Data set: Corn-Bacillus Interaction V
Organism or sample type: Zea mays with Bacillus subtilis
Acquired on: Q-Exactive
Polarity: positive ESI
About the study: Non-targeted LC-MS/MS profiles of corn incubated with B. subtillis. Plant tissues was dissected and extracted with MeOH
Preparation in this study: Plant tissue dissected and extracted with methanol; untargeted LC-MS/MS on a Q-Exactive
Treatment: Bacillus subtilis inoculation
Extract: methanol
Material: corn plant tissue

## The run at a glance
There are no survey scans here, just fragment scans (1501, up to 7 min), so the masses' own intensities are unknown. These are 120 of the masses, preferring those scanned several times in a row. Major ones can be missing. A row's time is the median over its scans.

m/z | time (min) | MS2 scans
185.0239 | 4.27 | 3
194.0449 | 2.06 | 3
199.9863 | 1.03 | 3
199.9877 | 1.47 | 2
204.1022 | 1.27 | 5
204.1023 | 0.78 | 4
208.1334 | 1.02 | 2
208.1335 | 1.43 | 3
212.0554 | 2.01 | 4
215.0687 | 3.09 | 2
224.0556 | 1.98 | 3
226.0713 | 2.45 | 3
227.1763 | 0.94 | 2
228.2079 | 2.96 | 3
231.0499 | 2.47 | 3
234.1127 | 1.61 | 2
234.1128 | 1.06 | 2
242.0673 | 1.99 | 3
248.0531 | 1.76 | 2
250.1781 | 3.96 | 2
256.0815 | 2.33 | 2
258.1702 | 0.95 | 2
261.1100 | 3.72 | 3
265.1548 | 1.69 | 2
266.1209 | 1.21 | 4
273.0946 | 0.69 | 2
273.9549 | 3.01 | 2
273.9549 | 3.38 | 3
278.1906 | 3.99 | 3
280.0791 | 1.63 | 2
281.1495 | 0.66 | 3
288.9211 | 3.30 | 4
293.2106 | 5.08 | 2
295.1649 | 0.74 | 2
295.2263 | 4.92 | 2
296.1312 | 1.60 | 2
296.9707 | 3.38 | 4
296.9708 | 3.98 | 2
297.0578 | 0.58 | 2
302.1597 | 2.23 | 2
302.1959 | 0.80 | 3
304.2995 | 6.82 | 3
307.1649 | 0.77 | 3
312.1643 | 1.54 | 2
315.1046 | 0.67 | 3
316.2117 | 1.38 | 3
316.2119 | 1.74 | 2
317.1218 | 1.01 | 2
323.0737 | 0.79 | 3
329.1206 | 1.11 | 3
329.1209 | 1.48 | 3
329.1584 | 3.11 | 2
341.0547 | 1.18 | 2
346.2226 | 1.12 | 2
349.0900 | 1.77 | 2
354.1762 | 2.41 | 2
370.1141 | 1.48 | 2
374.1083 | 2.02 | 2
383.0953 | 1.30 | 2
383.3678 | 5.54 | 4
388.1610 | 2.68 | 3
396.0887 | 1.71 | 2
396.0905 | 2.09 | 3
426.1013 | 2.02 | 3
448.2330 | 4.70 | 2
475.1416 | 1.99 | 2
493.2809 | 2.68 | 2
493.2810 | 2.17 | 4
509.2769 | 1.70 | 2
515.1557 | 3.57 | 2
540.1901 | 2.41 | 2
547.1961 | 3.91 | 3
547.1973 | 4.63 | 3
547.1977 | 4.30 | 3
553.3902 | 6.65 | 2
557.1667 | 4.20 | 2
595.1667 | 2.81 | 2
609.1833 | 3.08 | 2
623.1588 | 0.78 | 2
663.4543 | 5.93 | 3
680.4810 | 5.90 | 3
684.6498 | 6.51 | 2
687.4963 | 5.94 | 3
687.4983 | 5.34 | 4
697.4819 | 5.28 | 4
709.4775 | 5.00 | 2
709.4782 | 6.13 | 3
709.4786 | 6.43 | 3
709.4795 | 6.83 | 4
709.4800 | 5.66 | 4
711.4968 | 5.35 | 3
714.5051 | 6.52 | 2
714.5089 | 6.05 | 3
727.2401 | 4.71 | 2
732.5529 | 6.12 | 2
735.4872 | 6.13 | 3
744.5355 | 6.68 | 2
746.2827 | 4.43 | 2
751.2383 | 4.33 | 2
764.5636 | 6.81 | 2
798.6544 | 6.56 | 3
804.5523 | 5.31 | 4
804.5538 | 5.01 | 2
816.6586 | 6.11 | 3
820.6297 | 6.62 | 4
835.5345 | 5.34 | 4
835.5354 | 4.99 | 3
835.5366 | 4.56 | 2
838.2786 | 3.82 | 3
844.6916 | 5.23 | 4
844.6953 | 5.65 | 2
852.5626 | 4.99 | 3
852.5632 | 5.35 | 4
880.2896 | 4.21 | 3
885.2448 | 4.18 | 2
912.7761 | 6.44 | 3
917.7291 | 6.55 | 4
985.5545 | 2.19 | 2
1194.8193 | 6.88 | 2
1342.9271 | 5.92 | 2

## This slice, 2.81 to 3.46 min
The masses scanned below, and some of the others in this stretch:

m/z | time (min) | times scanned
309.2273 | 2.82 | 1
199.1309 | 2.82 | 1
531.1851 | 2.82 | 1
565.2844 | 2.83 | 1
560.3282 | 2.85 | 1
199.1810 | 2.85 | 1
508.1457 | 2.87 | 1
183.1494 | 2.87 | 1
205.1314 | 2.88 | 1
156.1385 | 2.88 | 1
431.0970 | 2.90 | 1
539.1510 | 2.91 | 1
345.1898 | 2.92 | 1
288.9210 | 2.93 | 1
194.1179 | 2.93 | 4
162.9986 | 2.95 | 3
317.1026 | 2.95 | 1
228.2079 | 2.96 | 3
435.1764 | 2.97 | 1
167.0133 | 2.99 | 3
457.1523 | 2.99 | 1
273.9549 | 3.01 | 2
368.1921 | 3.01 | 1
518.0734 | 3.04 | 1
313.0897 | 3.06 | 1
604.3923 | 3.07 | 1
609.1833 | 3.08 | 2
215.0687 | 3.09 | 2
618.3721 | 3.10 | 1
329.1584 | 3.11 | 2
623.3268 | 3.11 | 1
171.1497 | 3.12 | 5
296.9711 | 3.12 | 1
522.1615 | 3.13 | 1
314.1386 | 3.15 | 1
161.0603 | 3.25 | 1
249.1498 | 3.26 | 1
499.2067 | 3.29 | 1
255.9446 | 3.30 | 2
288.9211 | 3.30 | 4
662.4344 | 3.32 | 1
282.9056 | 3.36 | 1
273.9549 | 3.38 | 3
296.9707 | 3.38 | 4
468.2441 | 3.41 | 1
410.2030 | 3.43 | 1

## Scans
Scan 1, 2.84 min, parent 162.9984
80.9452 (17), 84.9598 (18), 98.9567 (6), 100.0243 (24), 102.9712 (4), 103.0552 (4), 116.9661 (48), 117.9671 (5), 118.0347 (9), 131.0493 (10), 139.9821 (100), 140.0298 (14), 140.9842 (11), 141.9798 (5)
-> Likely inorganic or metal-containing ion. Estimated probability 0.80.

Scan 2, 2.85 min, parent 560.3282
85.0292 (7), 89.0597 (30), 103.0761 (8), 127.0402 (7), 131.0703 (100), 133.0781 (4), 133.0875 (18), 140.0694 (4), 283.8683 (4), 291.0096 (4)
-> Best ion formula, uncertain: C24H50NO13+. Estimated probability 0.68.
Annotated peaks:
m/z 85.0292 C4H5O2+
m/z 89.0597 C4H9O2+
m/z 103.0761 C5H11O2+
m/z 131.0703 C6H11O3+

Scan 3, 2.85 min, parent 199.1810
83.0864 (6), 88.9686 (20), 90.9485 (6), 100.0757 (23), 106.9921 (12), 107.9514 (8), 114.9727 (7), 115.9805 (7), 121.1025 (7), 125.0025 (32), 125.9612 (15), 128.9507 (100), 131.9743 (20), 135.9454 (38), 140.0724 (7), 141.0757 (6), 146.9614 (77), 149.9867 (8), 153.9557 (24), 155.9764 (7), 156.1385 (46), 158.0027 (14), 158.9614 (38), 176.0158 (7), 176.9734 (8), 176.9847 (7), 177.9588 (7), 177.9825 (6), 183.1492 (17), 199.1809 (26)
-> Best ion formula, uncertain: C11H23N2O+. The call may need more than this one scan. Some main peaks are unassigned, so the spectrum may be mixed.

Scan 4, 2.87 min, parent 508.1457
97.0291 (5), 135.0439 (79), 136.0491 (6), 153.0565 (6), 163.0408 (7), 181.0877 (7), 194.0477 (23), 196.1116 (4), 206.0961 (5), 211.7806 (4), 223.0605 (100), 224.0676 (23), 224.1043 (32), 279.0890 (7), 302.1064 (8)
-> Best ion formula, uncertain: C23H26NO12+. Estimated probability 0.56.
Annotated peaks:
m/z 97.0291 C5H5O2+
m/z 135.0439 C8H7O2+
m/z 196.1116 C14H14N+
m/z 206.0961 C15H12N+
m/z 223.0605 C11H11O5+
m/z 224.0676 C11H12O5+•
m/z 224.1043 C12H16O4+•

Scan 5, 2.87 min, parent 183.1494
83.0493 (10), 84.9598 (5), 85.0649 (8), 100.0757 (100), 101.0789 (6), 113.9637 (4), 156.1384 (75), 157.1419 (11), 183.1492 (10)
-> Likely formula C10H18N2O ([M+H]+, ion C10H19N2O+). Estimated probability 0.98.
Annotated peaks:
m/z 83.0493 C5H7O+
m/z 85.0649 C5H9O+
m/z 100.0757 C5H10NO+
m/z 156.1384 C9H18NO+
m/z 183.1492 precursor

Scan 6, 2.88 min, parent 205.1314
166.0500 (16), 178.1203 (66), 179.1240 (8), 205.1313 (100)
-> Elutes with scan 5, and together they fit one molecule, C10H18N2O, as [M+H]+ there and [M+Na]+ here. That would make the ion C10H18N2NaO+.
Annotated peaks:
m/z 178.1203 C9H17NNaO+
m/z 205.1313 precursor

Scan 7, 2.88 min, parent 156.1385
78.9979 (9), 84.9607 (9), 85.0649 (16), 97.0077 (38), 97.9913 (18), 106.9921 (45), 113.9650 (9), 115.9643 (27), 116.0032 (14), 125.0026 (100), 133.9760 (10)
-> Ion formula C9H18NO+; adduct and structure open. May be an in-source fragment. Some main peaks are unassigned, so the spectrum may be mixed.

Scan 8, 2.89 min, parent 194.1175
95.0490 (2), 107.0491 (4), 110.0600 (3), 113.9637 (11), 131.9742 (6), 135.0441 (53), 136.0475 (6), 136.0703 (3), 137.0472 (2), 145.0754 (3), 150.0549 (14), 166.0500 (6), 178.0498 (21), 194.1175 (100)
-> Likely formula C11H15NO2 ([M+H]+, ion C11H16NO2+). Estimated probability 0.73.
Annotated peaks:
m/z 95.0490 C6H7O+
m/z 107.0491 C7H7O+
m/z 110.0600 C6H8NO+
m/z 135.0441 C8H7O2+
m/z 150.0549 C8H8NO2+
m/z 194.1175 precursor

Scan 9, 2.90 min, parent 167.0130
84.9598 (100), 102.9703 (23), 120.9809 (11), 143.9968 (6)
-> Likely inorganic or metal-containing ion. Estimated probability 0.80.

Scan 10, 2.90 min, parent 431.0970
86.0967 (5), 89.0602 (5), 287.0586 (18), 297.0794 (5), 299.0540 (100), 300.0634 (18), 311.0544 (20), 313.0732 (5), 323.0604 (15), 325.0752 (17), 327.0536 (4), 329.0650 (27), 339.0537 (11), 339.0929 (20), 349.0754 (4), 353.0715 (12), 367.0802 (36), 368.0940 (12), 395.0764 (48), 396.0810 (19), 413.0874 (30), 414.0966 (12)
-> Likely formula C21H18O10 ([M+H]+, ion C21H19O10+). Estimated probability 0.88. Likely class: Flavonoids.
Annotated peaks:
m/z 89.0602 C4H9O2+
m/z 299.0540 C16H11O6+
m/z 300.0634 C16H12O6+•
m/z 311.0544 C17H11O6+
m/z 329.0650 C17H13O7+
m/z 367.0802 C20H15O7+
m/z 395.0764 C21H15O8+
m/z 413.0874 C21H17O9+
m/z 414.0966 C21H18O9+•
Candidates for C21H18O10 [M+H]+, with the chance of each:
Derhamnosylmaysin, CC1OC(c2c(O)cc3oc(-c4ccc(O)c(O)c4)cc(=O)c3c2O)C(O)C(O)C1=O 12%
not listed 88%

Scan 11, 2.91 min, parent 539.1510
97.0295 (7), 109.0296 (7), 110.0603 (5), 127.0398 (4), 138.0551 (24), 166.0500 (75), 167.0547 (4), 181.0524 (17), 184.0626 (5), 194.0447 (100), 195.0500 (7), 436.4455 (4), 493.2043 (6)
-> Best ion formula, uncertain: C23H27N2O13+. Estimated probability 0.64.
Annotated peaks:
m/z 110.0603 C6H8NO+
m/z 127.0398 C6H7O3+
m/z 138.0551 C7H8NO2+
m/z 166.0500 C8H8NO3+
m/z 181.0524 C12H7NO+•
m/z 194.0447 C9H8NO4+

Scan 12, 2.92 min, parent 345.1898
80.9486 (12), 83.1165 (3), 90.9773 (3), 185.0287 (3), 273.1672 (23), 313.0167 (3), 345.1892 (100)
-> Ion formula C15H30NaO7+; adduct and structure open. This scan alone may not settle the call.

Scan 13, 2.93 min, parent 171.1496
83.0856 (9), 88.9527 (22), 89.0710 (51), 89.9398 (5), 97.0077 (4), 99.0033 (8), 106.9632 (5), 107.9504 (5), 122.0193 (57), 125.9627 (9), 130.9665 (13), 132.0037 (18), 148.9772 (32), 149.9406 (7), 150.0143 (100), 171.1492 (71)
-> Best ion formula, uncertain: C9H19N2O+. The call may need more than this one scan. Some main peaks are unassigned, so the spectrum may be mixed.

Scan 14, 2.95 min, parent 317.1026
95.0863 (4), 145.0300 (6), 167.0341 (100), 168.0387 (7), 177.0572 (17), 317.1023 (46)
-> Likely formula C17H16O6 ([M+H]+, ion C17H17O6+). This scan alone may not settle the call. Estimated probability 0.93.
Annotated peaks:
m/z 95.0863 C7H11+
m/z 167.0341 C8H7O4+
m/z 317.1023 precursor
Candidates for C17H16O6 [M+H]+, with the chance of each:
COc1cc(O)c(C(=O)C=Cc2ccc(O)c(OC)c2)c(O)c1 9%
Eriodictyol 7,3'-dimethyl ether, COc1cc(O)c2c(c1)OC(c1ccc(O)c(OC)c1)CC2=O 8%
not listed 83%

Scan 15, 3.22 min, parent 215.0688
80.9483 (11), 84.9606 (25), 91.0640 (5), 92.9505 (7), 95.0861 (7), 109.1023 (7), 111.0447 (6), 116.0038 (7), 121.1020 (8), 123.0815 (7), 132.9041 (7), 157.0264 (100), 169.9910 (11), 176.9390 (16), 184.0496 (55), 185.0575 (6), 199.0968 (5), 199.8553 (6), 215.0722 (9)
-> Ion formula C11H12NaO3+; adduct and structure open. Another ion of the same compound would help confirm this. Estimated probability 0.92.
Annotated peaks:
m/z 95.0861 C7H11+
m/z 111.0447 C6H7O2+
m/z 123.0815 C8H11O+
m/z 157.0264 C8H6NaO2+
m/z 184.0496 C10H9NaO2+•
m/z 185.0575 C10H10NaO2+

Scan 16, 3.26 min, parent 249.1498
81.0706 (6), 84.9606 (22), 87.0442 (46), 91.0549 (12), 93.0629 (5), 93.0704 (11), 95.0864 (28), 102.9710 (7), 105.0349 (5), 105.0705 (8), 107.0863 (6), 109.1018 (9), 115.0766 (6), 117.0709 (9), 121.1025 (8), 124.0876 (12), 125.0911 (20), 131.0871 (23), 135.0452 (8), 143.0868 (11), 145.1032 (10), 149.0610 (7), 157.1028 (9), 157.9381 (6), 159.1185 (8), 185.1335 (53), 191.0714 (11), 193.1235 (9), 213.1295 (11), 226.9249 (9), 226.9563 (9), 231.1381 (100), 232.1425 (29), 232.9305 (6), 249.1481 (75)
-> Ion formula C15H21O3+; adduct and structure open. Estimated probability 0.98. Likely class: Prenol lipids.
Annotated peaks:
m/z 81.0706 C6H9+
m/z 87.0442 C4H7O2+
m/z 91.0549 C7H7+
m/z 93.0704 C7H9+
m/z 95.0864 C7H11+
m/z 105.0705 C8H9+
m/z 107.0863 C8H11+
m/z 109.1018 C8H13+
m/z 117.0709 C9H9+
m/z 185.1335 C14H17+
m/z 191.0714 C11H11O3+
m/z 193.1235 C12H17O2+
m/z 231.1381 C15H19O2+
m/z 249.1481 precursor
Candidates for C15H20O3 [M+H]+, with the chance of each:
parthenolide, C=C1C(=O)OC2C1CCC(C)=CCCC1(C)OC21 26%
Santamarine, C=C1C(=O)OC2C1CCC1(C)C(O)CC=C(C)C21 8%
C=C1C(=O)OC2CC(C)(O)C3CCC(C)=CC3C12 4%
telekin, C=C1C(=O)OC2CC3(C)CCCC(=C)C3(O)CC12 4%
not listed 58%

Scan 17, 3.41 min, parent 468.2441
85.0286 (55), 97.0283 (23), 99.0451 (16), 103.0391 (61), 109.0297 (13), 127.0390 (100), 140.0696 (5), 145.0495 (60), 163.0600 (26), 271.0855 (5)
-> Likely formula C20H34O11 ([M+NH4]+, ion C20H38NO11+). Estimated probability 0.99.
Annotated peaks:
m/z 85.0286 C4H5O2+
m/z 97.0283 C5H5O2+
m/z 99.0451 C5H7O2+
m/z 103.0391 C4H7O3+
m/z 127.0390 C6H7O3+
m/z 145.0495 C6H9O4+
m/z 163.0600 C6H11O5+

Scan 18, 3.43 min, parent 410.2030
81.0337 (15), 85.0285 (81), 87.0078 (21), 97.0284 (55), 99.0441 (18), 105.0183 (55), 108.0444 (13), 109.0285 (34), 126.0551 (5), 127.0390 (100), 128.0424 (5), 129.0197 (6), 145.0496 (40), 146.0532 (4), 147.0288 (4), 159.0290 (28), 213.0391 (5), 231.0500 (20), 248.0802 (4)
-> Likely formula C17H28O10 ([M+NH4]+, ion C17H32NO10+). Estimated probability 0.91.
Annotated peaks:
m/z 81.0337 C5H5O+
m/z 85.0285 C4H5O2+
m/z 87.0078 C3H3O3+
m/z 97.0284 C5H5O2+
m/z 99.0441 C5H7O2+
m/z 105.0183 C3H5O4+
m/z 109.0285 C6H5O2+
m/z 127.0390 C6H7O3+
m/z 145.0496 C6H9O4+
m/z 147.0288 C5H7O5+
m/z 159.0290 C6H7O5+
m/z 213.0391 C9H9O6+
Candidates for C17H28O10 [M+NH4]+, with the chance of each:
CCCCCCCC(=O)OC1OC(COC(=O)CC(=O)O)C(O)C(O)C1O (in silico) 19%
not listed 81%

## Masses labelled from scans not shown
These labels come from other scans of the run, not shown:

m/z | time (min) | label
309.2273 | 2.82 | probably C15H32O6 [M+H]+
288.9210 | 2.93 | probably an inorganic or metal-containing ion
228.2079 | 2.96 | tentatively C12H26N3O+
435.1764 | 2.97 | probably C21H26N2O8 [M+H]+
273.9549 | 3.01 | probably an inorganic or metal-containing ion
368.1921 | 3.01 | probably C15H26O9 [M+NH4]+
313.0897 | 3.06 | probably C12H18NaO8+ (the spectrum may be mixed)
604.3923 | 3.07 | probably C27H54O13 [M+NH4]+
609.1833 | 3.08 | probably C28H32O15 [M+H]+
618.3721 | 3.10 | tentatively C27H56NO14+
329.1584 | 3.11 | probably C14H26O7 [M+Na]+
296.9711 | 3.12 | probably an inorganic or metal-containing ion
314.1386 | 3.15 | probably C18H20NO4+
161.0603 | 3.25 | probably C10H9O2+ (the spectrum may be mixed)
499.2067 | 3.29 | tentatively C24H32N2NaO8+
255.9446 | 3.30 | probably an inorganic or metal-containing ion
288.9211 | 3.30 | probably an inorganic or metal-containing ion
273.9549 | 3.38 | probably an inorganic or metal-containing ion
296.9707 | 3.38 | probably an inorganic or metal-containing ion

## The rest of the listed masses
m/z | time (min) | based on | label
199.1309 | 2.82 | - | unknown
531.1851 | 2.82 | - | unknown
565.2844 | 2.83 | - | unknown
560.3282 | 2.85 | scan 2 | tentatively C24H50NO13+
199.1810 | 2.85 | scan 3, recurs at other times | tentatively C11H23N2O+ (the spectrum may be mixed) (perhaps background, or a peak's tail)
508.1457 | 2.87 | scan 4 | tentatively C23H26NO12+
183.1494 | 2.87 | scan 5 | probably C10H18N2O [M+H]+
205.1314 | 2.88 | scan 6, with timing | probably [M+Na]+ of the molecule that gives 183.1494 (C10H18N2O)
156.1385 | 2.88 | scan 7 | probably C9H18NO+ (the spectrum may be mixed)
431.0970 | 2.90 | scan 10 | probably C21H18O10 [M+H]+
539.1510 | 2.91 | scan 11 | tentatively C23H27N2O13+
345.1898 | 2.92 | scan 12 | probably C15H30NaO7+
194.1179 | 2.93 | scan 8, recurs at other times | probably C11H15NO2 [M+H]+ (perhaps background, or a peak's tail)
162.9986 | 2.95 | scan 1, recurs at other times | probably an inorganic or metal-containing ion (perhaps background, or a peak's tail)
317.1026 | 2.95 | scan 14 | probably C17H16O6 [M+H]+
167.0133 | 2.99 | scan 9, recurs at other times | probably an inorganic or metal-containing ion (perhaps background, or a peak's tail)
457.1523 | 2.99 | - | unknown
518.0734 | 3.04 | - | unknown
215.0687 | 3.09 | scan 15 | probably C11H12NaO3+
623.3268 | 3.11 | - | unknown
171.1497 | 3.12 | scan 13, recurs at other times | tentatively C9H19N2O+ (the spectrum may be mixed) (perhaps background, or a peak's tail)
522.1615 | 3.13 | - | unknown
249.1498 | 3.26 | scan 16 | C15H21O3+
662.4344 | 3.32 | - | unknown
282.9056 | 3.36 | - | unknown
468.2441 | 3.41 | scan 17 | probably C20H34O11 [M+NH4]+
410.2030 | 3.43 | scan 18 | probably C17H28O10 [M+NH4]+

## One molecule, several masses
- At 2.87 min, 2 masses probably come from one molecule, C10H18N2O: 183.1494 [M+H]+ and 205.1314 [M+Na]+.